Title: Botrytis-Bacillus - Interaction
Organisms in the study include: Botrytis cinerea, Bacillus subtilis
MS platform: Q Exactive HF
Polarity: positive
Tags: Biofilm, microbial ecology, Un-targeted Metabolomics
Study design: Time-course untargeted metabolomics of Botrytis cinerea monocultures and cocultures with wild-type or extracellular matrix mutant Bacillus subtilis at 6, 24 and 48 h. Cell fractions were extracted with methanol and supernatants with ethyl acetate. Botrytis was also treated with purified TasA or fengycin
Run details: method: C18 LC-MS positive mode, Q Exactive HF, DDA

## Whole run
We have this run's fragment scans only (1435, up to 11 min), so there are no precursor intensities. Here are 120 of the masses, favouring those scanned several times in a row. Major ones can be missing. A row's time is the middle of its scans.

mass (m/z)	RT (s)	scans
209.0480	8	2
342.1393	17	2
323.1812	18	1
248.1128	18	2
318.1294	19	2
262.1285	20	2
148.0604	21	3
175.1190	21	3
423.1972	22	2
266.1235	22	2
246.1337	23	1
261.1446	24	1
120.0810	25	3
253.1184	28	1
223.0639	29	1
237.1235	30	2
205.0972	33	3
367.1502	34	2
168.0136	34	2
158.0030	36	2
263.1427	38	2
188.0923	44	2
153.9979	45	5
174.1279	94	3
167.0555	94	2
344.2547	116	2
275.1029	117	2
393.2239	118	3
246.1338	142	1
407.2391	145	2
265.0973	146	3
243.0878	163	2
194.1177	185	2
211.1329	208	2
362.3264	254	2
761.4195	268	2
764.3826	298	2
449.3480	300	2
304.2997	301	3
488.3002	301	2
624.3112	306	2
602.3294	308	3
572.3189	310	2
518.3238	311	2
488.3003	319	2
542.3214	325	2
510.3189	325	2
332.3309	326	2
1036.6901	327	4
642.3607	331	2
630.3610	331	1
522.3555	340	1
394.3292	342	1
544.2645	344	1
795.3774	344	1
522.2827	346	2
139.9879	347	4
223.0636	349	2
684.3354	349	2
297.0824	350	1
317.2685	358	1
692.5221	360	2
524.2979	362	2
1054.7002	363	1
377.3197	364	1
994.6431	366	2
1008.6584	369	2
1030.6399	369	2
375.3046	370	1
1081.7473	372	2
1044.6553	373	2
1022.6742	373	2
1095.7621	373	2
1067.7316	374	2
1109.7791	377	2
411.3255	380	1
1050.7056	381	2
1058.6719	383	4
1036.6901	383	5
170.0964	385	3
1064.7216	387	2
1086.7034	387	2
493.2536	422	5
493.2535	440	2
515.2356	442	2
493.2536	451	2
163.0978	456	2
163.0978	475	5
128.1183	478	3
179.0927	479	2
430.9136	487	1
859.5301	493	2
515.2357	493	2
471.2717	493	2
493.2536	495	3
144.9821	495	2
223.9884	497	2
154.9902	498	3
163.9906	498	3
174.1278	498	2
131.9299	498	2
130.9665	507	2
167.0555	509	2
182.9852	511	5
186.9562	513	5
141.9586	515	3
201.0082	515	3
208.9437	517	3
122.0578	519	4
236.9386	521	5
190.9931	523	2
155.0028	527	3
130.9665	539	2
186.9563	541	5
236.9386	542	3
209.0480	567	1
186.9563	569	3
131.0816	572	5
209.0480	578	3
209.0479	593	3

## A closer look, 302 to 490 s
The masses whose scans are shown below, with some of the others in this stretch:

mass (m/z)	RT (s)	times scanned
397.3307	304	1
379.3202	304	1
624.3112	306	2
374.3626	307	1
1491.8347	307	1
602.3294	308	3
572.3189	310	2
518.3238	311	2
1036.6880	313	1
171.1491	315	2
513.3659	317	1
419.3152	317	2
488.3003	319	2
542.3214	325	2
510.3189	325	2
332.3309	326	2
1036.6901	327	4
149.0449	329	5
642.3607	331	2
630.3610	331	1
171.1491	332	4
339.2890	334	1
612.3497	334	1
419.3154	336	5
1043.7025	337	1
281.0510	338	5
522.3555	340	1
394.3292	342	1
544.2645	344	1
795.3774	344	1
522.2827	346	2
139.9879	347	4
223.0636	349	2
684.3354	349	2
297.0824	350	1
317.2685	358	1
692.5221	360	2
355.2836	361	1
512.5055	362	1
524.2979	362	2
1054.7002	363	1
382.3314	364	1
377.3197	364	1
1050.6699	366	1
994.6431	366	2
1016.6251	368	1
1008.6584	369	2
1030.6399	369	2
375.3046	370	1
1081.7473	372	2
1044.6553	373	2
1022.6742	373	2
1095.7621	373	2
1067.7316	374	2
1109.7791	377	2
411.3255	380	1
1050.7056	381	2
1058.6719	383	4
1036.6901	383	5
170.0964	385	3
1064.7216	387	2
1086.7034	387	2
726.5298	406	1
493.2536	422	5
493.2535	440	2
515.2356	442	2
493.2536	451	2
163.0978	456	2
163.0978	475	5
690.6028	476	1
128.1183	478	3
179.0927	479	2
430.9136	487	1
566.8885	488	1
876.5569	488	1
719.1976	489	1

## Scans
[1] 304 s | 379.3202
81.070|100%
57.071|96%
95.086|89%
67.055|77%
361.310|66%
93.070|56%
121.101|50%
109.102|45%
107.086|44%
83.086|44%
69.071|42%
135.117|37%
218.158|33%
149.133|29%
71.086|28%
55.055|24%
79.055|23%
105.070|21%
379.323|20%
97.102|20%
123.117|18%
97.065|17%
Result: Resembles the [M+H-H2O]+ spectrum of MG 16:1 (m/z 311.2581); the precursor differs by +C5H8. 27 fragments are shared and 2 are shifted. That gives C24H43O3+. Treat the relationship as a lead only.
Peak formulas, by exact mass:
m/z 55.055 C4H7+
m/z 57.071 C4H9+
m/z 67.055 C5H7+
m/z 69.071 C5H9+
m/z 71.086 C5H11+
m/z 79.055 C6H7+
m/z 81.070 C6H9+
m/z 83.086 C6H11+
m/z 93.070 C7H9+
m/z 95.086 C7H11+
m/z 97.065 C6H9O+
m/z 97.102 C7H13+
m/z 105.070 C8H9+
m/z 107.086 C8H11+
m/z 109.102 C8H13+
m/z 121.101 C9H13+
m/z 123.117 C9H15+
m/z 135.117 C10H15+
m/z 149.133 C11H17+
m/z 379.323 C24H43O3+ (precursor)

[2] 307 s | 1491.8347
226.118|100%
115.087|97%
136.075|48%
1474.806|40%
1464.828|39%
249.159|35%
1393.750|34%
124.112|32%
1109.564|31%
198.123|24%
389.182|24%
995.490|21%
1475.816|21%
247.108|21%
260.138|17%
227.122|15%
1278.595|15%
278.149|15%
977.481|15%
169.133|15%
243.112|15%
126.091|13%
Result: Ion C74H115N12O20+, likely [M+H]+ of C74H114N12O20; structure open. Likely class: Peptidomimetics.
Ranked candidates for C74H114N12O20 [M+H]+:
Plipastatin B 1, CCCCCCCCCCCCCC(O)CC(=O)NC(CCC(=O)O)C(=O)NC(CCCN)C(=O)NC1Cc2ccc(cc2)OC(=O)C(C(C)CC)NC(=O)C(Cc2ccc(O)cc2)NC(=O)C(CCC(N)=O)NC(=O)C2CCCN2C(=O)C(C(C)C)NC(=O)C(CCC(=O)O)NC(=O)C(C(C)O)NC1=O 0.46
SNA-60-367-8, CCCCCCCCCCCCCCC(O)CC(=O)NC(CCC(=O)O)C(=O)NC(CCCN)C(=O)NC1Cc2ccc(cc2)OC(=O)C(C(C)C)NC(=O)C(Cc2ccc(O)cc2)NC(=O)C(CCC(N)=O)NC(=O)C2CCCN2C(=O)C(C(C)C)NC(=O)C(CCC(=O)O)NC(=O)C(C(C)O)NC1=O 0.15
something else 0.39
Peak formulas, by exact mass:
m/z 115.087 C5H11N2O+
m/z 124.112 C8H14N+
m/z 126.091 C7H12NO+
m/z 136.075 C8H10NO+
m/z 198.123 C9H16N3O2+
m/z 226.118 C10H16N3O3+
m/z 243.112 C12H13N5O+•
m/z 247.108 C13H15N2O3+
m/z 260.138 C10H14N9+
m/z 278.149 C12H18N6O2+•
m/z 1278.595 C60H84N11O20+
m/z 1393.750 C69H105N10O20+ loss of C5H10N2
m/z 1464.828 C73H114N11O20+ loss of HCN
m/z 1474.806 C74H112N11O20+ loss of NH3
m/z 1475.816 C74H113N11O20+•

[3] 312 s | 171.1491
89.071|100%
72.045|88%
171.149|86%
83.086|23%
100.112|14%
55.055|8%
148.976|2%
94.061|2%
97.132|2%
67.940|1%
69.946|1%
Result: Ion C9H19N2O+, likely [M+H]+ of C9H18N2O; structure open.
Ranked candidates for C9H18N2O [M+H]+:
3-Cyclohexyl-1,1-dimethylurea, CN(C)C(=O)NC1CCCCC1 0.28
something else 0.72
Peak formulas, by exact mass:
m/z 55.055 C4H7+
m/z 72.045 C3H6NO+ loss of C6H13N
m/z 83.086 C6H11+ loss of C3H8N2O
m/z 89.071 C3H9N2O+ loss of C6H10
m/z 100.112 C6H14N+ loss of C3H5NO
m/z 171.149 C9H19N2O+ (precursor)

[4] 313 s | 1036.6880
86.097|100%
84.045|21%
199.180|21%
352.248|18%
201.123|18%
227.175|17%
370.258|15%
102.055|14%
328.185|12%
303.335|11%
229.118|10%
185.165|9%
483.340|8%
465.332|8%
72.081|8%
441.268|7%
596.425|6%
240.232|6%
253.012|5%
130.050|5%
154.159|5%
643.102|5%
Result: Ion C53H94N7O13+, likely [M+H]+ of C53H93N7O13; structure open.
Peak formulas, by exact mass:
m/z 72.081 C4H10N+
m/z 84.045 C4H6NO+
m/z 86.097 C5H12N+
m/z 102.055 C4H8NO2+
m/z 130.050 C5H8NO3+
m/z 154.159 C10H20N+
m/z 185.165 C10H21N2O+
m/z 199.180 C11H23N2O+
m/z 227.175 C12H23N2O2+
m/z 229.118 C10H17N2O4+
m/z 352.248 C20H34NO4+
m/z 370.258 C16H32N7O3+
m/z 441.268 C16H37N6O8+
m/z 596.425 C27H58N5O9+

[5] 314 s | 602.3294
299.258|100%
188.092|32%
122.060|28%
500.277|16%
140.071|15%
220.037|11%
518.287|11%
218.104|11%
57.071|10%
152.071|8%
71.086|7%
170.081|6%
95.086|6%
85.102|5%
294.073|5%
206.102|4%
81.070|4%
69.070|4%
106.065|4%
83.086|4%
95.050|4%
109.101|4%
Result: By mass alone: 152.071 C8H10NO2+, 140.071 C7H10NO2+, 122.060 C7H8NO+, 95.086 C7H11+, 85.102 C6H13+, 71.086 C5H11+, 57.071 C4H9+.

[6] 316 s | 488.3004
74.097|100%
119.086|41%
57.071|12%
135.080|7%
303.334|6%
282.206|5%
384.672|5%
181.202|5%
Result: Tentative composition C28H42NO6+. A better scan would help confirm this.
Peak formulas, by exact mass:
m/z 57.071 C4H9+
m/z 74.097 C4H12N+
m/z 119.086 C9H11+
m/z 135.080 C9H11O+
m/z 282.206 C16H28NO3+

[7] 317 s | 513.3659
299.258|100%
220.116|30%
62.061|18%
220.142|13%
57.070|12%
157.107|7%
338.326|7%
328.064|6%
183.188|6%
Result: By mass alone: 62.061 C2H8NO+, 57.070 C4H9+.

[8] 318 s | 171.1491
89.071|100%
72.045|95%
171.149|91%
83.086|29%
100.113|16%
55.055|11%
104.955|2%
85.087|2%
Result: Ion C9H19N2O+, likely [M+H]+ of C9H18N2O; structure open.
Ranked candidates for C9H18N2O [M+H]+:
3-Cyclohexyl-1,1-dimethylurea, CN(C)C(=O)NC1CCCCC1 0.28
something else 0.72
Peak formulas, by exact mass:
m/z 55.055 C4H7+
m/z 72.045 C3H6NO+ loss of C6H13N
m/z 83.086 C6H11+ loss of C3H8N2O
m/z 89.071 C3H9N2O+ loss of C6H10
m/z 100.113 C6H14N+ loss of C3H5NO
m/z 171.149 C9H19N2O+ (precursor)

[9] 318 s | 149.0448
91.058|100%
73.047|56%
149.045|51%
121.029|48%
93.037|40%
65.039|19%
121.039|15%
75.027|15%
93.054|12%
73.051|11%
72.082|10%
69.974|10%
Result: By mass alone: 93.054 C3H9O3+.

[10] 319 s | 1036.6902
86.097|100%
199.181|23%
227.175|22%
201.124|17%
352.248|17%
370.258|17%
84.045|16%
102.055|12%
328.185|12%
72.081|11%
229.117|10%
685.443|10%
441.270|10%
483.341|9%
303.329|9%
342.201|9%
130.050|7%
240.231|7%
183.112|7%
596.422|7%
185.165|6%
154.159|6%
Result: Ion C53H94N7O13+, likely [M+H]+ of C53H93N7O13; structure open.
Peak formulas, by exact mass:
m/z 72.081 C4H10N+
m/z 84.045 C4H6NO+
m/z 86.097 C5H12N+
m/z 102.055 C4H8NO2+
m/z 130.050 C5H8NO3+
m/z 154.159 C10H20N+
m/z 183.112 C9H15N2O2+
m/z 185.165 C10H21N2O+
m/z 199.181 C11H23N2O+
m/z 201.124 C9H17N2O3+
m/z 229.117 C8H15N5O3+•
m/z 352.248 C20H34NO4+
m/z 483.341 C21H47N4O8+
m/z 596.422 C27H58N5O9+
m/z 685.443 C39H61N2O8+

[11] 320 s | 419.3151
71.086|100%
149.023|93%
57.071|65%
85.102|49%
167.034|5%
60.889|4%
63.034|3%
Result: Ion C26H43O4+, likely [M+H]+ of C26H42O4; structure open.
Peak formulas, by exact mass:
m/z 57.071 C4H9+
m/z 71.086 C5H11+
m/z 85.102 C6H13+
m/z 149.023 C8H5O3+
m/z 167.034 C8H7O4+

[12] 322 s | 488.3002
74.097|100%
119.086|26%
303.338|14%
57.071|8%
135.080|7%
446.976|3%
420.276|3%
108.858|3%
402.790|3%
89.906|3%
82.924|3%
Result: Tentative composition C28H42NO6+. A better scan would help confirm this.
Peak formulas, by exact mass:
m/z 57.071 C4H9+
m/z 74.097 C4H12N+
m/z 119.086 C9H11+
m/z 135.080 C9H11O+

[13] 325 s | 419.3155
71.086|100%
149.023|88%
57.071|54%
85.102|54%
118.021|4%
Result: Ion C26H43O4+, likely [M+H]+ of C26H42O4; structure open.
Peak formulas, by exact mass:
m/z 57.071 C4H9+
m/z 71.086 C5H11+
m/z 85.102 C6H13+
m/z 149.023 C8H5O3+

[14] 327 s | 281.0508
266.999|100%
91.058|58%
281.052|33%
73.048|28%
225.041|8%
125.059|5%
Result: Likely siloxane background ion.

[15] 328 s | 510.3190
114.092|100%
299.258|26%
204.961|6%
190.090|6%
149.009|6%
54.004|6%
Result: [M+H]+ of C24H48NO8P; a weak lead is CCCCCCCCCCCCCCC(=O)OCC(O)COP(=O)(O)OCCNC(=O)CCC or something close to it.
Peak formulas, by exact mass:
m/z 114.092 C6H12NO+
m/z 299.258 C18H35O3+

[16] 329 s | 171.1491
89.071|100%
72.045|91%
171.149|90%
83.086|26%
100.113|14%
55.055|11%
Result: Ion C9H19N2O+, likely [M+H]+ of C9H18N2O; structure open.
Ranked candidates for C9H18N2O [M+H]+:
3-Cyclohexyl-1,1-dimethylurea, CN(C)C(=O)NC1CCCCC1 0.28
something else 0.72
Peak formulas, by exact mass:
m/z 55.055 C4H7+
m/z 72.045 C3H6NO+ loss of C6H13N
m/z 83.086 C6H11+ loss of C3H8N2O
m/z 89.071 C3H9N2O+ loss of C6H10
m/z 100.113 C6H14N+ loss of C3H5NO
m/z 171.149 C9H19N2O+ (precursor)

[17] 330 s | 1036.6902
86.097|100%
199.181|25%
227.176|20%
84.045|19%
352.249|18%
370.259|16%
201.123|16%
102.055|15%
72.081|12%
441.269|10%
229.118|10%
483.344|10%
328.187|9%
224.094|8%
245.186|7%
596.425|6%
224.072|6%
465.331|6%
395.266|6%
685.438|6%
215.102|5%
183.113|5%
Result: Ion C53H94N7O13+, likely [M+H]+ of C53H93N7O13; structure open.
Peak formulas, by exact mass:
m/z 72.081 C4H10N+
m/z 84.045 C4H6NO+
m/z 86.097 C5H12N+
m/z 102.055 C4H8NO2+
m/z 183.113 C9H15N2O2+
m/z 199.181 C11H23N2O+
m/z 201.123 C9H17N2O3+
m/z 224.072 C14H10NO2+
m/z 224.094 C12H10N5+
m/z 227.176 C12H23N2O2+
m/z 245.186 C12H25N2O3+
m/z 328.187 C15H26N3O5+
m/z 370.259 C20H36NO5+
m/z 441.269 C16H37N6O8+
m/z 596.425 C27H58N5O9+

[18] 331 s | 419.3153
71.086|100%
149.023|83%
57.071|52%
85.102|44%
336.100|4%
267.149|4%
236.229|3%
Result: Ion C26H43O4+, likely [M+H]+ of C26H42O4; structure open.
Peak formulas, by exact mass:
m/z 57.071 C4H9+
m/z 71.086 C5H11+
m/z 85.102 C6H13+
m/z 149.023 C8H5O3+

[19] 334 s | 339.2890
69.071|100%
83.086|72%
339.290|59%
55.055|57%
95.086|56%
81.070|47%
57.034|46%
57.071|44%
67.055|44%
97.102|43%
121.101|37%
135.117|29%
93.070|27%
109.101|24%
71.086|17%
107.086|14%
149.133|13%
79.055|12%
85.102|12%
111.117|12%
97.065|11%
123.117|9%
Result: Composition C21H39O3+; not identified further. Likely class: Glycerolipids.
Peak formulas, by exact mass:
m/z 55.055 C4H7+
m/z 57.034 C3H5O+
m/z 57.071 C4H9+
m/z 67.055 C5H7+
m/z 69.071 C5H9+
m/z 71.086 C5H11+
m/z 79.055 C6H7+
m/z 81.070 C6H9+
m/z 83.086 C6H11+
m/z 85.102 C6H13+
m/z 93.070 C7H9+
m/z 95.086 C7H11+
m/z 97.065 C6H9O+
m/z 97.102 C7H13+
m/z 107.086 C8H11+
m/z 109.101 C8H13+
m/z 111.117 C8H15+
m/z 121.101 C9H13+
m/z 123.117 C9H15+
m/z 135.117 C10H15+
m/z 149.133 C11H17+
m/z 339.290 C21H39O3+ (precursor)

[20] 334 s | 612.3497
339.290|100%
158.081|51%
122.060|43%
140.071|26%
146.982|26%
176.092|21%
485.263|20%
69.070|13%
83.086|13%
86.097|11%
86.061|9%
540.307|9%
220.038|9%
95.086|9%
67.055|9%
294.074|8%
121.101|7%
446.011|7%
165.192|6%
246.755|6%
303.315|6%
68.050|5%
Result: By mass alone: 158.081 C7H12NO3+, 122.060 C7H8NO+, 121.101 C9H13+, 95.086 C7H11+, 86.097 C5H12N+, 86.061 C4H8NO+, 83.086 C6H11+, 69.070 C5H9+, 68.050 C4H6N+, 67.055 C5H7+.

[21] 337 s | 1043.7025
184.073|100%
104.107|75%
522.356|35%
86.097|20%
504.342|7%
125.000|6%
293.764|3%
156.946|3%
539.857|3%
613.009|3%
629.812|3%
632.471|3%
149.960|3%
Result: Composition C52H105N2O14P2+; not identified further.
Peak formulas, by exact mass:
m/z 86.097 C5H12N+
m/z 104.107 C5H14NO+
m/z 125.000 C2H6O4P+
m/z 184.073 C5H15NO4P+

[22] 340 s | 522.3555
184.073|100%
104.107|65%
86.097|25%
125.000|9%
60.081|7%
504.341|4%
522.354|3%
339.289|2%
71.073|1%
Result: Level 3: LPC 18:1 | C26H52NO7P | [M+H]+.
Peak formulas, by exact mass:
m/z 60.081 C3H10N+
m/z 86.097 C5H12N+
m/z 104.107 C5H14NO+
m/z 125.000 C2H6O4P+
m/z 184.073 C5H15NO4P+
m/z 522.354 C26H53NO7P+ (precursor)

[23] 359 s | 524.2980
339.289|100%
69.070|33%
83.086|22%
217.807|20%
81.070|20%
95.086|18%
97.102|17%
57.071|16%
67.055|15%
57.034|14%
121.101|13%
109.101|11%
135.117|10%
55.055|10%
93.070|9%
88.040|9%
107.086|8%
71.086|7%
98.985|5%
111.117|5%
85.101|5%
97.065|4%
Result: Composition C24H47NO9P+; not identified further. Likely class: Glycerophospholipids.
Peak formulas, by exact mass:
m/z 55.055 C4H7+
m/z 57.034 C3H5O+
m/z 57.071 C4H9+
m/z 67.055 C5H7+
m/z 69.070 C5H9+
m/z 71.086 C5H11+
m/z 81.070 C6H9+
m/z 83.086 C6H11+
m/z 85.101 C6H13+
m/z 88.040 C3H6NO2+
m/z 93.070 C7H9+
m/z 95.086 C7H11+
m/z 97.065 C6H9O+
m/z 97.102 C7H13+
m/z 98.985 H4O4P+
m/z 107.086 C8H11+
m/z 109.101 C8H13+
m/z 111.117 C8H15+
m/z 121.101 C9H13+
m/z 135.117 C10H15+
m/z 339.289 C21H39O3+

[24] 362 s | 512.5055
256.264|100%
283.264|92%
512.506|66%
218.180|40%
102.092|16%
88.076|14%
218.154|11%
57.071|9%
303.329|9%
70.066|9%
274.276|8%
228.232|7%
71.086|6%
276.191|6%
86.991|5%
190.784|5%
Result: Composition C32H66NO3+; not identified further.
Peak formulas, by exact mass:
m/z 57.071 C4H9+
m/z 70.066 C4H8N+
m/z 71.086 C5H11+
m/z 88.076 C4H10NO+
m/z 102.092 C5H12NO+
m/z 228.232 C14H30NO+
m/z 256.264 C16H34NO+
m/z 283.264 C18H35O2+
m/z 512.506 C32H66NO3+ (precursor)

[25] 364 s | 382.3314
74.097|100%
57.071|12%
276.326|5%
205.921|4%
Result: Composition C23H44NO3+; not identified further.
Peak formulas, by exact mass:
m/z 57.071 C4H9+
m/z 74.097 C4H12N+

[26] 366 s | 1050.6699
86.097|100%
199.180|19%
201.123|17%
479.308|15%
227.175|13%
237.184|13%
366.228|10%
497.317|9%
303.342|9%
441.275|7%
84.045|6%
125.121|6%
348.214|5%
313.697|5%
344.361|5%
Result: Composition C53H92N7O14+; not identified further.
Peak formulas, by exact mass:
m/z 84.045 C4H6NO+
m/z 86.097 C5H12N+
m/z 199.180 C11H23N2O+
m/z 227.175 C12H23N2O2+
m/z 237.184 C13H23N3O+•
m/z 366.228 C20H32NO5+
m/z 441.275 C26H37N2O4+

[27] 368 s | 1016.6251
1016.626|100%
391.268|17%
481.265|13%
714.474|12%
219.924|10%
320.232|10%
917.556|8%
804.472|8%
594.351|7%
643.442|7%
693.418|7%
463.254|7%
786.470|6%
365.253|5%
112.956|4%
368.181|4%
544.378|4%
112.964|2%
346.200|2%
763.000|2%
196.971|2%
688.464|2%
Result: Ion C50H87N7NaO13+, likely [M+Na]+ of C50H87N7O13; structure open.
Ranked candidates for C50H87N7O13 [M+Na]+:
CC(C)CCCCCCCC1CC(=O)NC(CCC(=O)O)C(=O)NC(CC(C)C)C(=O)NC(CC(C)C)C(=O)NC(C(C)C)C(=O)NC(CC(=O)O)C(=O)NC(CC(C)C)C(=O)NC(C(C)C)C(=O)O1 0.43
CCC(C)CCCCCCC1CC(=O)NC(CCC(=O)O)C(=O)NC(CC(C)C)C(=O)NC(CC(C)C)C(=O)NC(C(C)C)C(=O)NC(CC(=O)O)C(=O)NC(CC(C)C)C(=O)NC(C(C)C)C(=O)O1 0.06
something else 0.51
Peak formulas, by exact mass:
m/z 320.232 C16H31N3NaO2+
m/z 786.470 C41H64N5O10+
m/z 917.556 C45H78N6NaO12+ loss of C5H9NO
m/z 1016.626 C50H87N7NaO13+ (precursor)

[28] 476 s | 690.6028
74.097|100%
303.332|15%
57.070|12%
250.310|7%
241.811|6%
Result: Composition C43H80NO5+; not identified further.
Peak formulas, by exact mass:
m/z 57.070 C4H9+
m/z 74.097 C4H12N+

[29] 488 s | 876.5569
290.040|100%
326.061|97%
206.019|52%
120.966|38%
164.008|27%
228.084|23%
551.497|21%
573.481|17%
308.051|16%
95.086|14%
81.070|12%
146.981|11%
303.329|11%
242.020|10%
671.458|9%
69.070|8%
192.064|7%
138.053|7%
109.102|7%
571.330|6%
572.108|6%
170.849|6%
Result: Ion C43H84NNaO13P+, likely [M+Na]+ of C43H84NO13P; structure open.
Ranked candidates for C43H84NO13P [M+Na]+:
CCCCCCCCCCCCCCCC(=O)OCC(COP(=O)(O)OCCNCC1(O)OCC(O)C(O)C1O)OC(=O)CCCCCCCCCCCCCCC 0.38
CCCCCCCCCCCCCCCC(=O)OCC(COP(=O)(O)OCCNCC(=O)C(O)C(O)C(O)CO)OC(=O)CCCCCCCCCCCCCCC 0.04
something else 0.58
Peak formulas, by exact mass:
m/z 69.070 C5H9+
m/z 81.070 C6H9+
m/z 95.086 C7H11+
m/z 109.102 C8H13+
m/z 138.053 C5H9NNaO2+
m/z 146.981 C2H5NaO4P+
m/z 164.008 C2H8NNaO4P+
m/z 192.064 C8H11NNaO3+
m/z 206.019 C4H10NNaO5P+
m/z 242.020 C7H10NNaO5P+
m/z 290.040 C8H14NNaO7P+

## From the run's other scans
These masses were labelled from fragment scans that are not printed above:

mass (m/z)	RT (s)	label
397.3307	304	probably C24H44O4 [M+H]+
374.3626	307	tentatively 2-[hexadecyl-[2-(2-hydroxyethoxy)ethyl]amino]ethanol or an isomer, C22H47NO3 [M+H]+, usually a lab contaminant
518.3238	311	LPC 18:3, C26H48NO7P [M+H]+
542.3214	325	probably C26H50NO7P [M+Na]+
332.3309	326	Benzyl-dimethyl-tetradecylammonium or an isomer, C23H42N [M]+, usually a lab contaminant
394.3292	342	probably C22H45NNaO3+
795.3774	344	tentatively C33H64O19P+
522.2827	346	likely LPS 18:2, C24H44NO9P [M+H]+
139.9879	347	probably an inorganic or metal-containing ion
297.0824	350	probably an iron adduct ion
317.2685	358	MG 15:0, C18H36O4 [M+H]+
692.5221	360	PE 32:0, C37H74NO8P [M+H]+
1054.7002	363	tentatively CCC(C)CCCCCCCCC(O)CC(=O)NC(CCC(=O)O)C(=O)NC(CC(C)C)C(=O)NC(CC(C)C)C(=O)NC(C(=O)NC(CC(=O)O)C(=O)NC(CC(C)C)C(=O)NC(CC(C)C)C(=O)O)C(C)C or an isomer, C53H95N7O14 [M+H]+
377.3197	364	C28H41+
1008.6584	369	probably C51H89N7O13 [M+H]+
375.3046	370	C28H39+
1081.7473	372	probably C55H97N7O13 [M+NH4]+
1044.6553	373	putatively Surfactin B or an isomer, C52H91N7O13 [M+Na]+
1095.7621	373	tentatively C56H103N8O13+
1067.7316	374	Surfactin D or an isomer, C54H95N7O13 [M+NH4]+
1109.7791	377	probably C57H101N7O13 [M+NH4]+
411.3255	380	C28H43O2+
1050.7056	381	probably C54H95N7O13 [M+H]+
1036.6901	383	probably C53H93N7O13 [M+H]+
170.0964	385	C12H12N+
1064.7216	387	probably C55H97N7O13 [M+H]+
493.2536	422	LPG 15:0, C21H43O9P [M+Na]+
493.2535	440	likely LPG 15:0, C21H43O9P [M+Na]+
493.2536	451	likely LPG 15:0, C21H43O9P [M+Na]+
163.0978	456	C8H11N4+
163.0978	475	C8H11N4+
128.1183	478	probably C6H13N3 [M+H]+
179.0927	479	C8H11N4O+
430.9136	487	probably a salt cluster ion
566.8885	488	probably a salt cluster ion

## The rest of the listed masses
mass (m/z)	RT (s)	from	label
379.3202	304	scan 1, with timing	probably [M+H-H2O]+ of the molecule that gives 397.3307 (C24H44O4)
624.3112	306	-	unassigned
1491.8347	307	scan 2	probably C74H114N12O20 [M+H]+
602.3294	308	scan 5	unassigned
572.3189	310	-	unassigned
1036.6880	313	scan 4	probably C53H93N7O13 [M+H]+
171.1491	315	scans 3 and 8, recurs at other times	probably C9H18N2O [M+H]+ (perhaps background, or a peak's tail)
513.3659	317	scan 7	unassigned
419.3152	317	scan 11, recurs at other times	probably C26H42O4 [M+H]+ (perhaps background, or a peak's tail)
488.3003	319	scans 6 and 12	tentatively C28H42NO6+
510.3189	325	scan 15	tentatively CCCCCCCCCCCCCCC(=O)OCC(O)COP(=O)(O)OCCNC(=O)CCC or an isomer, C24H48NO8P [M+H]+
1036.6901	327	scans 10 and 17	probably C53H93N7O13 [M+H]+
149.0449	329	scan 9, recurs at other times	unassigned (perhaps background, or a peak's tail)
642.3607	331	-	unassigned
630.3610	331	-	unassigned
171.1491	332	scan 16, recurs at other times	probably C9H18N2O [M+H]+ (perhaps background, or a peak's tail)
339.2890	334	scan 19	C21H39O3+
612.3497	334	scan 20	unassigned
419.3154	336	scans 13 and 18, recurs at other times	probably C26H42O4 [M+H]+ (perhaps background, or a peak's tail)
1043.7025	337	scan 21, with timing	probably [2M+H]+ of the molecule that gives 522.3555 (LPC 18:1)
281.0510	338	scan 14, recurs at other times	probably a siloxane background ion (perhaps background, or a peak's tail)
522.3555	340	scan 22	LPC 18:1, C26H52NO7P [M+H]+
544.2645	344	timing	probably [M+Na]+ of the molecule that gives 522.2827 (likely LPS 18:2)
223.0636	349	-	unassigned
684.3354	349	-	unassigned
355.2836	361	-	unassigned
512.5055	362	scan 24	C32H66NO3+
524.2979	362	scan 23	C24H47NO9P+
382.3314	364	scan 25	C23H44NO3+
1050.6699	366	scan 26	C53H92N7O14+
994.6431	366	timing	probably [M+H]+ of the molecule that gives 1016.6251 (C50H87N7O13)
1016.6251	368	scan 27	probably C50H87N7O13 [M+Na]+
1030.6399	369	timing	probably [M+Na]+ of the molecule that gives 1008.6584 (C51H89N7O13)
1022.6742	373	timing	probably [M+H]+ of the molecule that gives 1044.6553 (putatively Surfactin B or an isomer)
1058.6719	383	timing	probably [M+Na]+ of the molecule that gives 1036.6901 (C53H93N7O13)
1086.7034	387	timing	probably [M+Na]+ of the molecule that gives 1064.7216 (C55H97N7O13)
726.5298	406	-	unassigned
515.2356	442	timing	probably [M+2Na-H]+ of the molecule that gives 493.2535 (likely LPG 15:0)
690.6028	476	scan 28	C43H80NO5+
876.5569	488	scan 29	probably C43H84NO13P [M+Na]+
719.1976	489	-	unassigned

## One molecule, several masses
- At 304 s, 2 masses probably come from one molecule, C24H44O4: 397.3307 [M+H]+ and 379.3202 [M+H-H2O]+.
- At 340 s, 2 masses probably come from one molecule, LPC 18:1 (C26H52NO7P): 522.3555 [M+H]+ and 1043.7025 [2M+H]+.
- At 346 s, 2 masses probably come from one molecule, likely LPS 18:2 (C24H44NO9P): 522.2827 [M+H]+ and 544.2645 [M+Na]+.
- At 368 s, 2 masses probably come from one molecule, C50H87N7O13: 1016.6251 [M+Na]+ and 994.6431 [M+H]+.
- At 369 s, 2 masses probably come from one molecule, C51H89N7O13: 1008.6584 [M+H]+ and 1030.6399 [M+Na]+.
- At 373 s, 2 masses probably come from one molecule, putatively Surfactin B or an isomer (C52H91N7O13): 1044.6553 [M+Na]+ and 1022.6742 [M+H]+.
- At 383 s, 2 masses probably come from one molecule, C53H93N7O13: 1036.6901 [M+H]+ and 1058.6719 [M+Na]+.
- At 387 s, 2 masses probably come from one molecule, C55H97N7O13: 1064.7216 [M+H]+ and 1086.7034 [M+Na]+.
- At 440 s, 2 masses probably come from one molecule, likely LPG 15:0 (C21H43O9P): 493.2535 [M+Na]+ and 515.2356 [M+2Na-H]+.